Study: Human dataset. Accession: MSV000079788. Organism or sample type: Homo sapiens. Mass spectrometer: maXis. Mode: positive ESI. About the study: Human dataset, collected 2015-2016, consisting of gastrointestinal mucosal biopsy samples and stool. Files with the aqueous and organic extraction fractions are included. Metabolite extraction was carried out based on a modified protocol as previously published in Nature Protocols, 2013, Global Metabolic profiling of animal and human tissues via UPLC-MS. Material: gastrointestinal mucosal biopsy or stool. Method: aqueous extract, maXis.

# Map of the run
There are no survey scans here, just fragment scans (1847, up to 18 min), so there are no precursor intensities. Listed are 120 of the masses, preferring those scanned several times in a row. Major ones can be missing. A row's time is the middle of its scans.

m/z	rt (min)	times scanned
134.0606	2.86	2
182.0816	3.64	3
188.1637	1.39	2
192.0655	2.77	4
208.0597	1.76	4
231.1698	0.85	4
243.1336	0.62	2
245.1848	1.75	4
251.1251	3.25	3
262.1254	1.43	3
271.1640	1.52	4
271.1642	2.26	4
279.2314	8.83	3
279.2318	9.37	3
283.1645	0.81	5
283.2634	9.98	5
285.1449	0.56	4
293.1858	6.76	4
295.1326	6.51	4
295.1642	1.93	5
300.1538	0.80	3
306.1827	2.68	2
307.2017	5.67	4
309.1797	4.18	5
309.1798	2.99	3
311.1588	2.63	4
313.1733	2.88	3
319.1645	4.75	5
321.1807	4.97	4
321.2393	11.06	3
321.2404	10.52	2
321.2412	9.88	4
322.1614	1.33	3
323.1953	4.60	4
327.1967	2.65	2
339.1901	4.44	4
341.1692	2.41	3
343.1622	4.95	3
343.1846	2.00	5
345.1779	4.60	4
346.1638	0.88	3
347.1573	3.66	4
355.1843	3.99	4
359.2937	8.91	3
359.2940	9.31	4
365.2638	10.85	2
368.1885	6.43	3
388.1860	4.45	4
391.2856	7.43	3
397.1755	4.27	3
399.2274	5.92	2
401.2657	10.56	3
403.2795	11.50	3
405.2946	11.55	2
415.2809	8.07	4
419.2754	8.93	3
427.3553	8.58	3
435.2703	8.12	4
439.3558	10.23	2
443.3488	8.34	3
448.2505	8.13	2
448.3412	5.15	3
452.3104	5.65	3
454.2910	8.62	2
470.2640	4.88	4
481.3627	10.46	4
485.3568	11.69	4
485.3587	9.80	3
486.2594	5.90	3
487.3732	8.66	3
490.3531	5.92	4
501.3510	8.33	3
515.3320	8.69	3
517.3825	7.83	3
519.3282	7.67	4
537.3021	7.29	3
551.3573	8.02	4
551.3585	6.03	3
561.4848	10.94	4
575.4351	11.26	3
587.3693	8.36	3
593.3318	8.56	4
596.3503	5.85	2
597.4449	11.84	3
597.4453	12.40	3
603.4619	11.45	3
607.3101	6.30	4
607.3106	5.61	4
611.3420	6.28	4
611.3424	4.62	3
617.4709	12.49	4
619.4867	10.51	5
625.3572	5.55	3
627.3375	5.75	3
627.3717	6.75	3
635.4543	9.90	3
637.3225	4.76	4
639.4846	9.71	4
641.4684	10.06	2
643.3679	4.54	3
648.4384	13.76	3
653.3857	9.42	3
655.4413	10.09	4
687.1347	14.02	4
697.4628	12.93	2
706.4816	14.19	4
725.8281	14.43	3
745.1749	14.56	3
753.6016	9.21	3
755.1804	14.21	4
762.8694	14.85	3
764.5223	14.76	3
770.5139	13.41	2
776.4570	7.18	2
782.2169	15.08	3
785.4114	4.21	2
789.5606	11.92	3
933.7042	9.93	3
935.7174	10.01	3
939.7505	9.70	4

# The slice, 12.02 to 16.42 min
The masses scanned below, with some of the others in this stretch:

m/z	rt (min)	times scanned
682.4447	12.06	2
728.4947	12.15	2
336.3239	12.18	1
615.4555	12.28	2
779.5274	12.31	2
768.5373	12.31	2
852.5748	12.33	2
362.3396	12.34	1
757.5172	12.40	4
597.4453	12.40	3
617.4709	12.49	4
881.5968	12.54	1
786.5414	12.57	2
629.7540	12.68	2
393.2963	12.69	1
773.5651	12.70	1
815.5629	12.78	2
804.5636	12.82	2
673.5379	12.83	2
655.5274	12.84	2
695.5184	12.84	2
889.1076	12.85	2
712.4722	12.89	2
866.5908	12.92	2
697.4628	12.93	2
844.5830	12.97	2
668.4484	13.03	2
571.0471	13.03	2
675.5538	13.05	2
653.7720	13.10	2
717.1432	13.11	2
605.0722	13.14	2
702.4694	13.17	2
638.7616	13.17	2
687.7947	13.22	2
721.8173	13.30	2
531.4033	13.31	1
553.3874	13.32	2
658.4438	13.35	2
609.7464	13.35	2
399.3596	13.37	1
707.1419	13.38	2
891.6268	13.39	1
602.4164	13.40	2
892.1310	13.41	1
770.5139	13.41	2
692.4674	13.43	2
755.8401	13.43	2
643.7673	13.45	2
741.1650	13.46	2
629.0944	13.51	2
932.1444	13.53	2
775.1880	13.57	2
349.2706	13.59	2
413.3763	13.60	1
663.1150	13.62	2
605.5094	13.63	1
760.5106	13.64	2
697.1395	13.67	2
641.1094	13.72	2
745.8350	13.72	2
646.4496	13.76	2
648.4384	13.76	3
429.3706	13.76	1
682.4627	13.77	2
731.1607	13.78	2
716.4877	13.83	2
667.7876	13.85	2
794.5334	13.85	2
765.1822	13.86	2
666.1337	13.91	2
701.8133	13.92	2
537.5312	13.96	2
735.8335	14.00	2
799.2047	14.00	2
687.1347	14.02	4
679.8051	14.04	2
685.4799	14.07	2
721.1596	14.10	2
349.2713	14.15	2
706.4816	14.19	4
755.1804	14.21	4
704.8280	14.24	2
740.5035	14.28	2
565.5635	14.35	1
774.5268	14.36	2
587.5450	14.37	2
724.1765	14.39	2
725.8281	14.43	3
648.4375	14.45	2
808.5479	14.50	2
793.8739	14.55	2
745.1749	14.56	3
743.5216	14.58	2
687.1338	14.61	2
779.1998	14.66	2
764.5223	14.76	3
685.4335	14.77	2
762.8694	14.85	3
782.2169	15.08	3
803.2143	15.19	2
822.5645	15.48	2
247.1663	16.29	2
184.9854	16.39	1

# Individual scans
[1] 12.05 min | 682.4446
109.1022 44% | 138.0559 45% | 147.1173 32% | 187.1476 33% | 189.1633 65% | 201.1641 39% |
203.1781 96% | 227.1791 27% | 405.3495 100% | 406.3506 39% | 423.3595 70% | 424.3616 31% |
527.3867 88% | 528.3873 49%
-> [M+H]+ of C44H59NO5; a weak lead is 7-Epizucchini factor A, CC1(COC(=O)c2ccccc2)CCC2(C)CCC3(C)C4=C(CCC3(C)C2C1)C1(C)CCC(OC(=O)c2ccc(N)cc2)C(C)(C)C1CC4O or something close to it. Estimated probability 0.51.
Fragment ions:
m/z 109.1022 C8H13+
m/z 138.0559 C7H8NO2+
m/z 147.1173 C11H15+
m/z 187.1476 C14H19+
m/z 189.1633 C14H21+
m/z 201.1641 C15H21+
m/z 203.1781 C15H23+
m/z 227.1791 C17H23+
m/z 405.3495 C30H45+
m/z 423.3595 C30H47O+
m/z 527.3867 C37H51O2+
m/z 528.3873 C36H50NO2+
Candidates for C44H59NO5 [M+H]+, with the chance of each:
7-Epizucchini factor A, CC1(COC(=O)c2ccccc2)CCC2(C)CCC3(C)C4=C(CCC3(C)C2C1)C1(C)CCC(OC(=O)c2ccc(N)cc2)C(C)(C)C1CC4O 0.42
something else 0.58

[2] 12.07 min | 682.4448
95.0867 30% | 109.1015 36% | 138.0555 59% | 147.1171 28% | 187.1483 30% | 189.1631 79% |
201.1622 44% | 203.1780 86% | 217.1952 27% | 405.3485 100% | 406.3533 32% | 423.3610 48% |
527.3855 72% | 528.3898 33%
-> Ion formula probably C44H60NO5+. Estimated probability 0.82.
Fragment ions:
m/z 95.0867 C7H11+
m/z 109.1015 C8H13+
m/z 138.0555 C7H8NO2+
m/z 147.1171 C11H15+
m/z 187.1483 C14H19+
m/z 189.1631 C14H21+
m/z 203.1780 C15H23+
m/z 217.1952 C16H25+
m/z 423.3610 C30H47O+
m/z 527.3855 C37H51O2+

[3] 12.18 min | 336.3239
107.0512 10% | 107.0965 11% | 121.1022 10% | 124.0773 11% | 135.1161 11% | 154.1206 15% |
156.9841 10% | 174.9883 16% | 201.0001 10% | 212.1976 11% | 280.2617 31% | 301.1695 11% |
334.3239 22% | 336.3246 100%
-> Ion formula probably C22H42NO+. This scan alone may not settle the call.

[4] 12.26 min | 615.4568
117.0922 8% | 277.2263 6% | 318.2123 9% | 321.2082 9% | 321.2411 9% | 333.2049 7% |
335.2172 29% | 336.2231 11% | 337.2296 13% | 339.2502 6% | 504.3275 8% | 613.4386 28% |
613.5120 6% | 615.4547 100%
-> Ion formula probably C36H64NaO6+.

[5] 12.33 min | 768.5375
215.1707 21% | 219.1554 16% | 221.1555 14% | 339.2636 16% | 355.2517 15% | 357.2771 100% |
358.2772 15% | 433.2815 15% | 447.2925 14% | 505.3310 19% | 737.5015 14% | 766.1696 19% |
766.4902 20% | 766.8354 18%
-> Losses from the precursor: CH5N to 737.5015.

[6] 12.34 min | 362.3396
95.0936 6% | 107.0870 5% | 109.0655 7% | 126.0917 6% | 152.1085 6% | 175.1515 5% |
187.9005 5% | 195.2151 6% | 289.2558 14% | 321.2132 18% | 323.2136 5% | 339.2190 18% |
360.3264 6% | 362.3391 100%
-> Small ions: 109.0655 C7H9O+.

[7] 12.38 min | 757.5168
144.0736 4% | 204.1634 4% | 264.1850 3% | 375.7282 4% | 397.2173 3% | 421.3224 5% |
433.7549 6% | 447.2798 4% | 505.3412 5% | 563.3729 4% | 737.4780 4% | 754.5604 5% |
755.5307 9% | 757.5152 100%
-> Ion formula probably C43H75NaO7P+. Another ion of the same compound would help confirm this.

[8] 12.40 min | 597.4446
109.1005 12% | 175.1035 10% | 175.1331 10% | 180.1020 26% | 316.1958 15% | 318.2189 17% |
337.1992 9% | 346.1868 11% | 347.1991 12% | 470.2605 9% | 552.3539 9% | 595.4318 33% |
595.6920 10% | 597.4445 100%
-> Unassigned.

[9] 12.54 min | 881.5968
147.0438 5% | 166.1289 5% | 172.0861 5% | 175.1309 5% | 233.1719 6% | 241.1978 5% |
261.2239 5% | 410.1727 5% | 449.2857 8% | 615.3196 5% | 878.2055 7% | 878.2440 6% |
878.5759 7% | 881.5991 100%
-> Ion formula probably C48H86N2O10P+. Another ion of the same compound would help confirm this.

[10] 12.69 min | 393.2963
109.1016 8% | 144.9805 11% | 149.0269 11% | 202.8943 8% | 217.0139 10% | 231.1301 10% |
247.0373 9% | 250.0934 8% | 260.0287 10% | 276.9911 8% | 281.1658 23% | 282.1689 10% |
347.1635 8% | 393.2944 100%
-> Ion formula probably C22H42NaO4+. This scan alone may not settle the call.

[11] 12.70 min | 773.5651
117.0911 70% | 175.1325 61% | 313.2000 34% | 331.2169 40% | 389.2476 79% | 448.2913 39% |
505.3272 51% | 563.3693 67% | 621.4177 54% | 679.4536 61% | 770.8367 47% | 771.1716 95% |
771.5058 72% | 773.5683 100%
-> Not annotated.

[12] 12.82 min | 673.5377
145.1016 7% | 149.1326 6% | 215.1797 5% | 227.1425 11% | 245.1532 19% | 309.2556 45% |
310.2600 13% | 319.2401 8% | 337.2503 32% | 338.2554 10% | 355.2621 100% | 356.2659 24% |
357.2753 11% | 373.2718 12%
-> Likely formula C42H72O6 ([M+H]+, ion C42H73O6+). Estimated probability 0.96. Likely class: Steroids and steroid derivatives.
Fragment ions:
m/z 145.1016 C11H13+
m/z 149.1326 C11H17+
m/z 215.1797 C16H23+
m/z 227.1425 C16H19O+
m/z 245.1532 C16H21O2+
m/z 309.2556 C23H33+
m/z 319.2401 C24H31+
m/z 337.2503 C24H33O+
m/z 355.2621 C24H35O2+
m/z 373.2718 C24H37O3+
Candidates for C42H72O6 [M+H]+, with the chance of each:
CCCCCCC(O)CCCCCCCCCCC(=O)OC1CCC2(C)C(CCC3C2CC(=O)C2(C)C(C(C)CCC(=O)O)CCC32)C1 (in silico) 0.09
CCCCCCCCC=CCCCCCCCC(=O)OC1CCC2(C)C(C1)CC(O)C1C2CC(O)C2(C)C(C(C)CCC(=O)O)CCC12 0.07
something else 0.84

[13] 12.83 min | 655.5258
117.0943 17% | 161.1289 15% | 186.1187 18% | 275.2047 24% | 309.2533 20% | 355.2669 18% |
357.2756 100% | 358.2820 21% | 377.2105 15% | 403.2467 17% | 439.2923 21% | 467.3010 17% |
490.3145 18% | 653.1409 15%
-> Ion formula C42H71O5+; adduct and structure open. This scan alone may not settle the call. Some main peaks are unassigned, so the spectrum may be mixed.

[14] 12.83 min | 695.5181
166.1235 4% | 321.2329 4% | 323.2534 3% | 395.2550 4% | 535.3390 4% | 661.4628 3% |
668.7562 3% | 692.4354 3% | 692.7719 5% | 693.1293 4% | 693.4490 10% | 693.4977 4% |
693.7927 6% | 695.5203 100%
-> Appears at about the same time as scan 12, and the two masses fit one molecule, C42H72O6, as [M+H]+ there and [M+Na]+ here. So this ion is probably C42H72NaO6+.

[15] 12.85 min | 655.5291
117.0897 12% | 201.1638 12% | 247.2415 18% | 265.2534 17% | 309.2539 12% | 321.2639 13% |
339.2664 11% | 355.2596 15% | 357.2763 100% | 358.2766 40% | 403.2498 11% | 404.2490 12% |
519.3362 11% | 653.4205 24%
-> [M+H]+ of C42H70O5; a weak lead is CCCCCC=CCC=CCCCCCCCC(=O)OC1CCC2(C)C(CCC3C2CC(O)C2(C)C(C(C)CCC(=O)O)CCC32)C1 or something close to it. Estimated probability 0.58.
Fragment ions:
m/z 201.1638 C15H21+
m/z 247.2415 C18H31+
m/z 265.2534 C18H33O+
m/z 321.2639 C17H37O5+
m/z 339.2664 C24H35O+
m/z 357.2763 C24H37O2+
m/z 403.2498 C24H35O5+
Candidates for C42H70O5 [M+H]+, with the chance of each:
CCCCCC=CCC=CCCCCCCCC(=O)OC1CCC2(C)C(CCC3C2CC(O)C2(C)C(C(C)CCC(=O)O)CCC32)C1 0.35
something else 0.65

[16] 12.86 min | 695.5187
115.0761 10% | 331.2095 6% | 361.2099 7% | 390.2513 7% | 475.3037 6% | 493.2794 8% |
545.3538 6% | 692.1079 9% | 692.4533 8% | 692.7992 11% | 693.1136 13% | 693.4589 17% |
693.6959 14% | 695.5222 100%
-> Comes out with scan 12, and the two masses fit one molecule, C42H72O6, as [M+H]+ there and [M+Na]+ here. That would make the ion C42H72NaO6+.

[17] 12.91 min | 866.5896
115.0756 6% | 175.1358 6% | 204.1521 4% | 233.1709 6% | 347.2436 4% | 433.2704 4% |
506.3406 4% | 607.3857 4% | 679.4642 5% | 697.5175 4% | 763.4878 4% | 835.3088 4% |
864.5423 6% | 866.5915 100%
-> Ion formula probably C46H86NNaO10P+. Another ion of the same compound would help confirm this. Estimated probability 0.74.
Fragment ions:
m/z 115.0756 C6H11O2+
m/z 175.1358 C12H17N+•
m/z 347.2436 C18H35O6+
m/z 679.4642 C37H69NaO7P+
m/z 763.4878 C41H73NaO9P+
m/z 866.5915 C46H86NNaO10P+ (precursor)

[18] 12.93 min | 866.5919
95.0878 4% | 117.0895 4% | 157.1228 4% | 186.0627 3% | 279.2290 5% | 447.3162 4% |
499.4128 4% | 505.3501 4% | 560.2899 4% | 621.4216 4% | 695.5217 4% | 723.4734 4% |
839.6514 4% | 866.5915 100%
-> Ion formula probably C46H86NNaO10P+. Another ion of the same compound would help confirm this.

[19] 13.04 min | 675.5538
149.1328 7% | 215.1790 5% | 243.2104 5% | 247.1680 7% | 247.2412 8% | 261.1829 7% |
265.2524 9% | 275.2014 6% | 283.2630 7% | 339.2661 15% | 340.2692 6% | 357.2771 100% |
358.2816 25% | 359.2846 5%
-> Likely formula C42H74O6 ([M+H]+, ion C42H75O6+). Estimated probability 0.87. Likely class: Steroids and steroid derivatives.
Fragment ions:
m/z 149.1328 C11H17+
m/z 215.1790 C16H23+
m/z 243.2104 C18H27+
m/z 247.1680 C16H23O2+
m/z 247.2412 C18H31+
m/z 265.2524 C18H33O+
m/z 275.2014 C18H27O2+
m/z 283.2630 C18H35O2+
m/z 339.2661 C24H35O+
m/z 357.2771 C24H37O2+
Candidates for C42H74O6 [M+H]+, with the chance of each:
CCCCCCC(O)CCCCCCCCCCC(=O)OC1CCC2(C)C(CCC3C2CC(O)C2(C)C(C(C)CCC(=O)O)CCC32)C1 (in silico) 0.08
CCCCCCC(O)CCCCCCCCCCC(=O)OC1CCC2(C)C(C1)CC(O)C1C2CCC2(C)C(C(C)CCC(=O)O)CCC12 (in silico) 0.06
something else 0.86

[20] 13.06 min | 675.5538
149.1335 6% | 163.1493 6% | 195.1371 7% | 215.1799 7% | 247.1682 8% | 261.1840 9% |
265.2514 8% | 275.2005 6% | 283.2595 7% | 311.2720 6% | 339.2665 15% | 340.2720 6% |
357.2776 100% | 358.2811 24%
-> Ion formula C42H75O6+; adduct and structure open. Estimated probability 0.90. Likely class: Steroids and steroid derivatives.
Fragment ions:
m/z 149.1335 C11H17+
m/z 163.1493 C12H19+
m/z 195.1371 C12H19O2+
m/z 215.1799 C16H23+
m/z 247.1682 C16H23O2+
m/z 261.1840 C17H25O2+
m/z 265.2514 C18H33O+
m/z 275.2005 C18H27O2+
m/z 311.2720 C23H35+
m/z 339.2665 C24H35O+
m/z 357.2776 C24H37O2+

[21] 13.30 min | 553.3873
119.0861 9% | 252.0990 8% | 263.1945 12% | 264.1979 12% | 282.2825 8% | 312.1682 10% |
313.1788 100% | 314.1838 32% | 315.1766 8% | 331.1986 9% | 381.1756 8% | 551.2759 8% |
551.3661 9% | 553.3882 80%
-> Ion formula probably C30H58NaO5S+. This scan alone may not settle the call. Estimated probability 0.69.
Fragment ions:
m/z 119.0861 C9H11+
m/z 313.1788 C15H30NaO3S+
m/z 553.3882 C30H58NaO5S+ (precursor)
Candidates for C30H58O5S [M+Na]+, with the chance of each:
Didodecyl 3,3'-sulphinylbispropionate, CCCCCCCCCCCCOC(=O)CC[S+]([O-])CCC(=O)OCCCCCCCCCCCC 0.24
something else 0.76

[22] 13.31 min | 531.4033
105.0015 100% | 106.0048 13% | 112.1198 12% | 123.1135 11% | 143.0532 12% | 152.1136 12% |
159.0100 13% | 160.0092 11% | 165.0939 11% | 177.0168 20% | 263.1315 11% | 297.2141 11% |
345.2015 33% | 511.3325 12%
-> Ion formula probably C30H59O5S+.

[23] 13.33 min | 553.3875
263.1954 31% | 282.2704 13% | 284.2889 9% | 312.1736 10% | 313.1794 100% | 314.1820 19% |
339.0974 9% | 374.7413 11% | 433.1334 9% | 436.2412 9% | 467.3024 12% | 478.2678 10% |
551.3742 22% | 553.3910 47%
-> Ion formula probably C30H58NaO5S+. This scan alone may not settle the call.

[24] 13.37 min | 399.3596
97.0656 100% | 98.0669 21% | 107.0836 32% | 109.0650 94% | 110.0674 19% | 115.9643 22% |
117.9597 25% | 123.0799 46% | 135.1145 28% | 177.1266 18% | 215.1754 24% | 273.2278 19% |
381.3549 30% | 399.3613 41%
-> Likely formula C28H46O ([M+H]+, ion C28H47O+). Some main peaks are unassigned, so the spectrum may be mixed.

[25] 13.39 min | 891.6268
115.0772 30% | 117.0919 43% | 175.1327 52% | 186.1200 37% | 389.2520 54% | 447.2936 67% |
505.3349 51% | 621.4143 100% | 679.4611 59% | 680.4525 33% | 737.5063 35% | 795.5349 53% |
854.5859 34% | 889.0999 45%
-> Ion formula probably C50H93KO8P+. Another ion of the same compound would help confirm this.

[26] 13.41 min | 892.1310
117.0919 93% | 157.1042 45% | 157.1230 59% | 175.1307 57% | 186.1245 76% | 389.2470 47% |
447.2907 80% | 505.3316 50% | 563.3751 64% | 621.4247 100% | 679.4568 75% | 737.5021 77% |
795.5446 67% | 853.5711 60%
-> Small ions: 157.1230 C9H17O2+, 117.0919 C6H13O2+.

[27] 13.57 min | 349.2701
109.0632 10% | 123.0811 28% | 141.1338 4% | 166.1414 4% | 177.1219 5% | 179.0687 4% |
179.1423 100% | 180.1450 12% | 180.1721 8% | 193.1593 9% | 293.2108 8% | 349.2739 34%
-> Likely formula C22H36O3 ([M+H]+, ion C22H37O3+). This scan alone may not settle the call. Estimated probability 0.70.
Fragment ions:
m/z 123.0811 C8H11O+
m/z 179.1423 C12H19O+
m/z 193.1593 C13H21O+
m/z 293.2108 C18H29O3+ (loss of C4H8)
m/z 349.2739 C22H37O3+ (precursor)
Candidates for C22H36O3 [M+H]+, with the chance of each:
CCCC=Cc1oc(CCCCCCCCCCC(=O)O)c(C)c1C 0.22
12,15-Epoxy-13,14-dimethyleicosa-10,12,14-trienoic acid, CCCCCc1oc(C=CCCCCCCCCC(=O)O)c(C)c1C 0.13
something else 0.65

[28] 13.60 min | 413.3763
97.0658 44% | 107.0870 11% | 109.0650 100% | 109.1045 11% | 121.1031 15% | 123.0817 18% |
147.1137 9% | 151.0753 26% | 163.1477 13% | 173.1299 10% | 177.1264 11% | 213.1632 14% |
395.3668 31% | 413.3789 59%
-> Ion formula C29H49O+; adduct and structure open. Estimated probability 0.98. Likely class: Steroids and steroid derivatives.
Fragment ions:
m/z 97.0658 C6H9O+
m/z 109.0650 C7H9O+
m/z 123.0817 C8H11O+
m/z 163.1477 C12H19+
m/z 177.1264 C12H17O+
m/z 213.1632 C16H21+
m/z 395.3668 C29H47+ (loss of H2O)
m/z 413.3789 C29H49O+ (precursor)

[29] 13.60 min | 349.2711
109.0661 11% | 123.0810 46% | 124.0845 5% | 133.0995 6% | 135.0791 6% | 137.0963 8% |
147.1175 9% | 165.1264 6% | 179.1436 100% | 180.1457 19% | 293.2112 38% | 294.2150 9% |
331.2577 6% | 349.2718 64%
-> Likely formula C22H36O3 ([M+H]+, ion C22H37O3+). Estimated probability 0.76.
Fragment ions:
m/z 123.0810 C8H11O+
m/z 137.0963 C9H13O+
m/z 147.1175 C11H15+
m/z 165.1264 C11H17O+
m/z 179.1436 C12H19O+
m/z 293.2112 C18H29O3+ (loss of C4H8)
m/z 349.2718 C22H37O3+ (precursor)
Candidates for C22H36O3 [M+H]+, with the chance of each:
CCCC=Cc1oc(CCCCCCCCCCC(=O)O)c(C)c1C 0.31
12,15-Epoxy-13,14-dimethyleicosa-10,12,14-trienoic acid, CCCCCc1oc(C=CCCCCCCCCC(=O)O)c(C)c1C 0.18
something else 0.51

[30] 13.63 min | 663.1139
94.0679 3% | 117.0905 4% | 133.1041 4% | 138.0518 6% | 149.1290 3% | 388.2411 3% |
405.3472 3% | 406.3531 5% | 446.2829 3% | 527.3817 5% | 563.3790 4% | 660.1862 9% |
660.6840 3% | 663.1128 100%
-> Ion formula probably C27H28NaO18+.

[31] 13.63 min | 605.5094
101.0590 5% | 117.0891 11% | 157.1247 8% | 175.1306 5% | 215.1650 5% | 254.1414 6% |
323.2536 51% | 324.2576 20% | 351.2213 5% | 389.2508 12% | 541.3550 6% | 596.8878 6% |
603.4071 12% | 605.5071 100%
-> Ion formula C36H70NaO5+; adduct and structure open. Another ion of the same compound would help confirm this.

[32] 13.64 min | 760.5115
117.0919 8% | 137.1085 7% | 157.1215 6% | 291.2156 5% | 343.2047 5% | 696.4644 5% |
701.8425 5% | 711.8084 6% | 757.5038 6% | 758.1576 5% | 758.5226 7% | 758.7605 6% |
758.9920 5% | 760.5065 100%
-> Ion formula probably C40H75NO10P+. This scan alone may not settle the call.

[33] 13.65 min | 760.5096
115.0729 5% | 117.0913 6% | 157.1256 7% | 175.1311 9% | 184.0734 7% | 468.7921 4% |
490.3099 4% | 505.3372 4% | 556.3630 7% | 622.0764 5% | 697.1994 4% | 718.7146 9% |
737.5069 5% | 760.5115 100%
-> Ion formula probably C40H75NO10P+.

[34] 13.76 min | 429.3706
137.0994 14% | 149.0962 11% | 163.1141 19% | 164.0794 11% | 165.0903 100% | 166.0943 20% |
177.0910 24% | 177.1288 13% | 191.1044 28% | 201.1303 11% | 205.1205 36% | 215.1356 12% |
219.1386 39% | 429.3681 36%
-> Ion formula C29H49O2+; adduct and structure open. Estimated probability 0.99.
Fragment ions:
m/z 149.0962 C10H13O+
m/z 165.0903 C10H13O2+
m/z 177.0910 C11H13O2+
m/z 177.1288 C12H17O+
m/z 219.1386 C14H19O2+
m/z 429.3681 C29H49O2+ (precursor)

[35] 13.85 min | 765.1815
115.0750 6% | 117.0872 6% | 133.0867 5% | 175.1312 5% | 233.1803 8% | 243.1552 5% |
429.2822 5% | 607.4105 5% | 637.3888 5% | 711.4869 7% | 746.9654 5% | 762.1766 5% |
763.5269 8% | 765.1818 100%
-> Ion formula probably C32H38NaO20+.

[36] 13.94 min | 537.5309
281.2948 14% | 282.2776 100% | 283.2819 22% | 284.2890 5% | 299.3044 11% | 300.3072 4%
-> Ion formula probably C34H69N2O2+. This scan alone may not settle the call. Estimated probability 0.83.
Fragment ions:
m/z 281.2948 C18H37N2+
m/z 282.2776 C18H36NO+
m/z 299.3044 C18H39N2O+
Candidates for C34H68N2O2 [M+H]+, with the chance of each:
N-(1-amino-3-hydroxyoctadec-4-en-2-yl)hexadecanamide, CCCCCCCCCCCCCC=CC(O)C(CN)NC(=O)CCCCCCCCCCCCCCC 0.06
N-[2-(hexadecanoylamino)ethyl]hexadecanamide, CCCCCCCCCCCCCCCC(=O)NCCNC(=O)CCCCCCCCCCCCCCC 0.05
something else 0.89

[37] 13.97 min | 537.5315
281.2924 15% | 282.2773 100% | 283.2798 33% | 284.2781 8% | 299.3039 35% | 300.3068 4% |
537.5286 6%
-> Ion formula C34H69N2O2+; adduct and structure open. This scan alone may not settle the call. Estimated probability 0.91.
Fragment ions:
m/z 282.2773 C18H36NO+
m/z 299.3039 C18H39N2O+
Candidates for C34H68N2O2 [M+H]+, with the chance of each:
N-(1-amino-3-hydroxyoctadec-4-en-2-yl)hexadecanamide, CCCCCCCCCCCCCC=CC(O)C(CN)NC(=O)CCCCCCCCCCCCCCC 0.06
N-[2-(hexadecanoylamino)ethyl]hexadecanamide, CCCCCCCCCCCCCCCC(=O)NCCNC(=O)CCCCCCCCCCCCCCC 0.05
something else 0.89

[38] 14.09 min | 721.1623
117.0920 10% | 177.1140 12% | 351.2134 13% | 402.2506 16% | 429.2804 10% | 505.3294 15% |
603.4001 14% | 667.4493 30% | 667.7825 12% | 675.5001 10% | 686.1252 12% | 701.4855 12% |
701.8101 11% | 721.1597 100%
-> Losses from the precursor: H2O + NH3 to 686.1252. Small ions: 117.0920 C6H13O2+.

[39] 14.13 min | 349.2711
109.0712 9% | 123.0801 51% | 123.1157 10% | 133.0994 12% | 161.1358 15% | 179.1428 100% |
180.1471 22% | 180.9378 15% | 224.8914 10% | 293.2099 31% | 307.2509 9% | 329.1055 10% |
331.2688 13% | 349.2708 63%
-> Ion formula probably C22H37O3+. Estimated probability 0.66.
Fragment ions:
m/z 123.0801 C8H11O+
m/z 123.1157 C9H15+
m/z 179.1428 C12H19O+
m/z 293.2099 C18H29O3+ (loss of C4H8)
m/z 349.2708 C22H37O3+ (precursor)

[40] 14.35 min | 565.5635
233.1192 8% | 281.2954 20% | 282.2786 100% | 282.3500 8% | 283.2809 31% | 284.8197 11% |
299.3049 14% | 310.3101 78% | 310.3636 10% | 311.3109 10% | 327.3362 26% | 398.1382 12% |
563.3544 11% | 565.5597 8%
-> Ion formula probably C36H73N2O2+. Estimated probability 0.58.
Fragment ions:
m/z 281.2954 C18H37N2+
m/z 282.2786 C18H36NO+
m/z 299.3049 C18H39N2O+
m/z 310.3101 C20H40NO+
m/z 327.3362 C20H43N2O+
Candidates for C36H72N2O2 [M+H]+, with the chance of each:
N-[2-(hexadecanoylamino)ethyl]octadecanamide, CCCCCCCCCCCCCCCCCC(=O)NCCNC(=O)CCCCCCCCCCCCCCC 0.31
N-[4-(hexadecanoylamino)butyl]hexadecanamide, CCCCCCCCCCCCCCCC(=O)NCCCCNC(=O)CCCCCCCCCCCCCCC 0.08
something else 0.61

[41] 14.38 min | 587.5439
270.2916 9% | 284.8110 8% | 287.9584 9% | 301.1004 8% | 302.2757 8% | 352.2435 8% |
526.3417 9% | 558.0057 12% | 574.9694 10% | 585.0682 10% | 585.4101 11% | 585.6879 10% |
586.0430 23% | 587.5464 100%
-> Ion formula probably C36H72N2NaO2+. Another ion of the same compound would help confirm this.

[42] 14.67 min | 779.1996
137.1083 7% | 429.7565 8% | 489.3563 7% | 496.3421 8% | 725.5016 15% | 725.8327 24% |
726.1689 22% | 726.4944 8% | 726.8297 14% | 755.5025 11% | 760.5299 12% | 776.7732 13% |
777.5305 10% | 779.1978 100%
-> Ion formula probably C33H40NaO20+.

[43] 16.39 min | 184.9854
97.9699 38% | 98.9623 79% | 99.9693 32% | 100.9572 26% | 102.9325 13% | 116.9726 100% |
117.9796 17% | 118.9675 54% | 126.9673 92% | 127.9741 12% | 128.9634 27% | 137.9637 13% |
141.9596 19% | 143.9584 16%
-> Likely inorganic or metal-containing ion. Estimated probability 0.80.

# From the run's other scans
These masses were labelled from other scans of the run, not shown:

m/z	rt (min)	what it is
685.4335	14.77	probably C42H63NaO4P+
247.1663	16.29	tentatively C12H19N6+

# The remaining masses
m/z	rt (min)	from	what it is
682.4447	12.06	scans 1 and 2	tentatively 7-Epizucchini factor A or an isomer, C44H59NO5 [M+H]+
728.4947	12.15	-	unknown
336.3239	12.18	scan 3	tentatively C22H42NO+
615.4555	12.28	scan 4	tentatively C36H64NaO6+
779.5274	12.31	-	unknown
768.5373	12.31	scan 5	unknown
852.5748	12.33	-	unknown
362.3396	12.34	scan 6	unknown
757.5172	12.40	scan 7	tentatively C43H75NaO7P+
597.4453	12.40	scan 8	unknown
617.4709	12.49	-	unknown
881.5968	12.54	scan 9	tentatively C48H86N2O10P+
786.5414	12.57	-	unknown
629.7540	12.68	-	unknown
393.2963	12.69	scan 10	tentatively C22H42NaO4+
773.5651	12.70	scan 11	unknown
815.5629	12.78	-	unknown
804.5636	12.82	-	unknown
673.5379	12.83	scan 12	probably C42H72O6 [M+H]+
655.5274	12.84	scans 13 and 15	tentatively CCCCCC=CCC=CCCCCCCCC(=O)OC1CCC2(C)C(CCC3C2CC(O)C2(C)C(C(C)CCC(=O)O)CCC32)C1 or an isomer, C42H70O5 [M+H]+
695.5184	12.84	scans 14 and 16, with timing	probably [M+Na]+ of the molecule that gives 673.5379 (C42H72O6)
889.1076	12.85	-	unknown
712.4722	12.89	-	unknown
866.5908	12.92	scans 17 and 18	tentatively C46H86NNaO10P+
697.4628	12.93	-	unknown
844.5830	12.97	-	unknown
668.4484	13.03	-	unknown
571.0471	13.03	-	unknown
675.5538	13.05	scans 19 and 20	probably C42H74O6 [M+H]+
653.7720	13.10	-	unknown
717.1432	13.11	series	likely an ethoxylated polymer, one of a series 44.026 Da apart in neutral mass
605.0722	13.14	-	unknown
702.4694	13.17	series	likely an ethoxylated polymer, one of a series 44.026 Da apart in neutral mass
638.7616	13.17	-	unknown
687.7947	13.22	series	likely an ethoxylated polymer, one of a series 44.026 Da apart in neutral mass
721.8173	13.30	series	likely an ethoxylated polymer, one of a series 44.026 Da apart in neutral mass
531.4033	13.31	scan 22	tentatively C30H59O5S+
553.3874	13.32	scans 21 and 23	tentatively C30H58NaO5S+
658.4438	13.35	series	likely an ethoxylated polymer, one of a series 44.026 Da apart in neutral mass
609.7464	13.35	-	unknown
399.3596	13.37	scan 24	probably C28H46O [M+H]+ (the spectrum may be mixed)
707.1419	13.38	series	likely an ethoxylated polymer, one of a series 44.026 Da apart in neutral mass
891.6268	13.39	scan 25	tentatively C50H93KO8P+
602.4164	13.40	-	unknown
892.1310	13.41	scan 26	unknown
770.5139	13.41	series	likely an ethoxylated polymer, one of a series 44.026 Da apart in neutral mass
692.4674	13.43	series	likely an ethoxylated polymer, one of a series 44.026 Da apart in neutral mass
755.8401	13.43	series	likely an ethoxylated polymer, one of a series 44.026 Da apart in neutral mass
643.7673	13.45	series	likely an ethoxylated polymer, one of a series 44.026 Da apart in neutral mass
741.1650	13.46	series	likely an ethoxylated polymer, one of a series 44.026 Da apart in neutral mass
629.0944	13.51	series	likely an ethoxylated polymer, one of a series 44.026 Da apart in neutral mass
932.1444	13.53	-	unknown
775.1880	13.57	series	likely an ethoxylated polymer, one of a series 44.026 Da apart in neutral mass
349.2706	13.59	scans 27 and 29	probably C22H36O3 [M+H]+
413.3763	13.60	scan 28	C29H49O+
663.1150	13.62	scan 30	tentatively C27H28NaO18+, in a PEG-type series, so probably a contaminant
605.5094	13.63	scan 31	probably C36H70NaO5+
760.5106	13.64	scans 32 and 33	tentatively C40H75NO10P+, in a PEG-type series, so probably a contaminant
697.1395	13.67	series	likely an ethoxylated polymer, one of a series 44.026 Da apart in neutral mass
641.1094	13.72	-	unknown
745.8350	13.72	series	likely an ethoxylated polymer, one of a series 44.026 Da apart in neutral mass
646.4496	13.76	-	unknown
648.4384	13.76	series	likely an ethoxylated polymer, one of a series 44.026 Da apart in neutral mass
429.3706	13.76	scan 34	C29H49O2+
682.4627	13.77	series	likely an ethoxylated polymer, one of a series 44.026 Da apart in neutral mass
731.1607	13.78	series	likely an ethoxylated polymer, one of a series 44.026 Da apart in neutral mass
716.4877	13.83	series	likely an ethoxylated polymer, one of a series 44.026 Da apart in neutral mass
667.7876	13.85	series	likely an ethoxylated polymer, one of a series 44.026 Da apart in neutral mass
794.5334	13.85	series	likely an ethoxylated polymer, one of a series 44.026 Da apart in neutral mass
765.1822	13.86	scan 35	tentatively C32H38NaO20+, in a PEG-type series, so probably a contaminant
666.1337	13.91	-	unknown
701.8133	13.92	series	likely an ethoxylated polymer, one of a series 44.026 Da apart in neutral mass
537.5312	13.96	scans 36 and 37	tentatively C34H69N2O2+
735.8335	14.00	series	likely an ethoxylated polymer, one of a series 44.026 Da apart in neutral mass
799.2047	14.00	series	likely an ethoxylated polymer, one of a series 44.026 Da apart in neutral mass
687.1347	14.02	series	likely an ethoxylated polymer, one of a series 44.026 Da apart in neutral mass
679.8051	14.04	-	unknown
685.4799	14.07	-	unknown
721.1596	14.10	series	likely an ethoxylated polymer, one of a series 44.026 Da apart in neutral mass
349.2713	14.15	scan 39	tentatively C22H37O3+
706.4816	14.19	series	likely an ethoxylated polymer, one of a series 44.026 Da apart in neutral mass
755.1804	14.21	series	likely an ethoxylated polymer, one of a series 44.026 Da apart in neutral mass
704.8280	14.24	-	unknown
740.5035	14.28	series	likely an ethoxylated polymer, one of a series 44.026 Da apart in neutral mass
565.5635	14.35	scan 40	tentatively C36H73N2O2+
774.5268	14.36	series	likely an ethoxylated polymer, one of a series 44.026 Da apart in neutral mass
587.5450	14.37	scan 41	tentatively C36H72N2NaO2+
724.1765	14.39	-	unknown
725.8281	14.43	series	likely an ethoxylated polymer, one of a series 44.026 Da apart in neutral mass
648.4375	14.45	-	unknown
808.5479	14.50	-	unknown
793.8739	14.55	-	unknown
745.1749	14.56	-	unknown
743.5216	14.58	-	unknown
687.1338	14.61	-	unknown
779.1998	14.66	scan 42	tentatively C33H40NaO20+
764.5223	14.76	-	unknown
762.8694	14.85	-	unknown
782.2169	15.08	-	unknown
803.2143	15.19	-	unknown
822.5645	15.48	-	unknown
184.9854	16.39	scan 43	probably an inorganic or metal-containing ion

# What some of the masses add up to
- At 12.83 min, 2 masses probably come from one molecule, C42H72O6: 673.5379 [M+H]+ and 695.5184 [M+Na]+.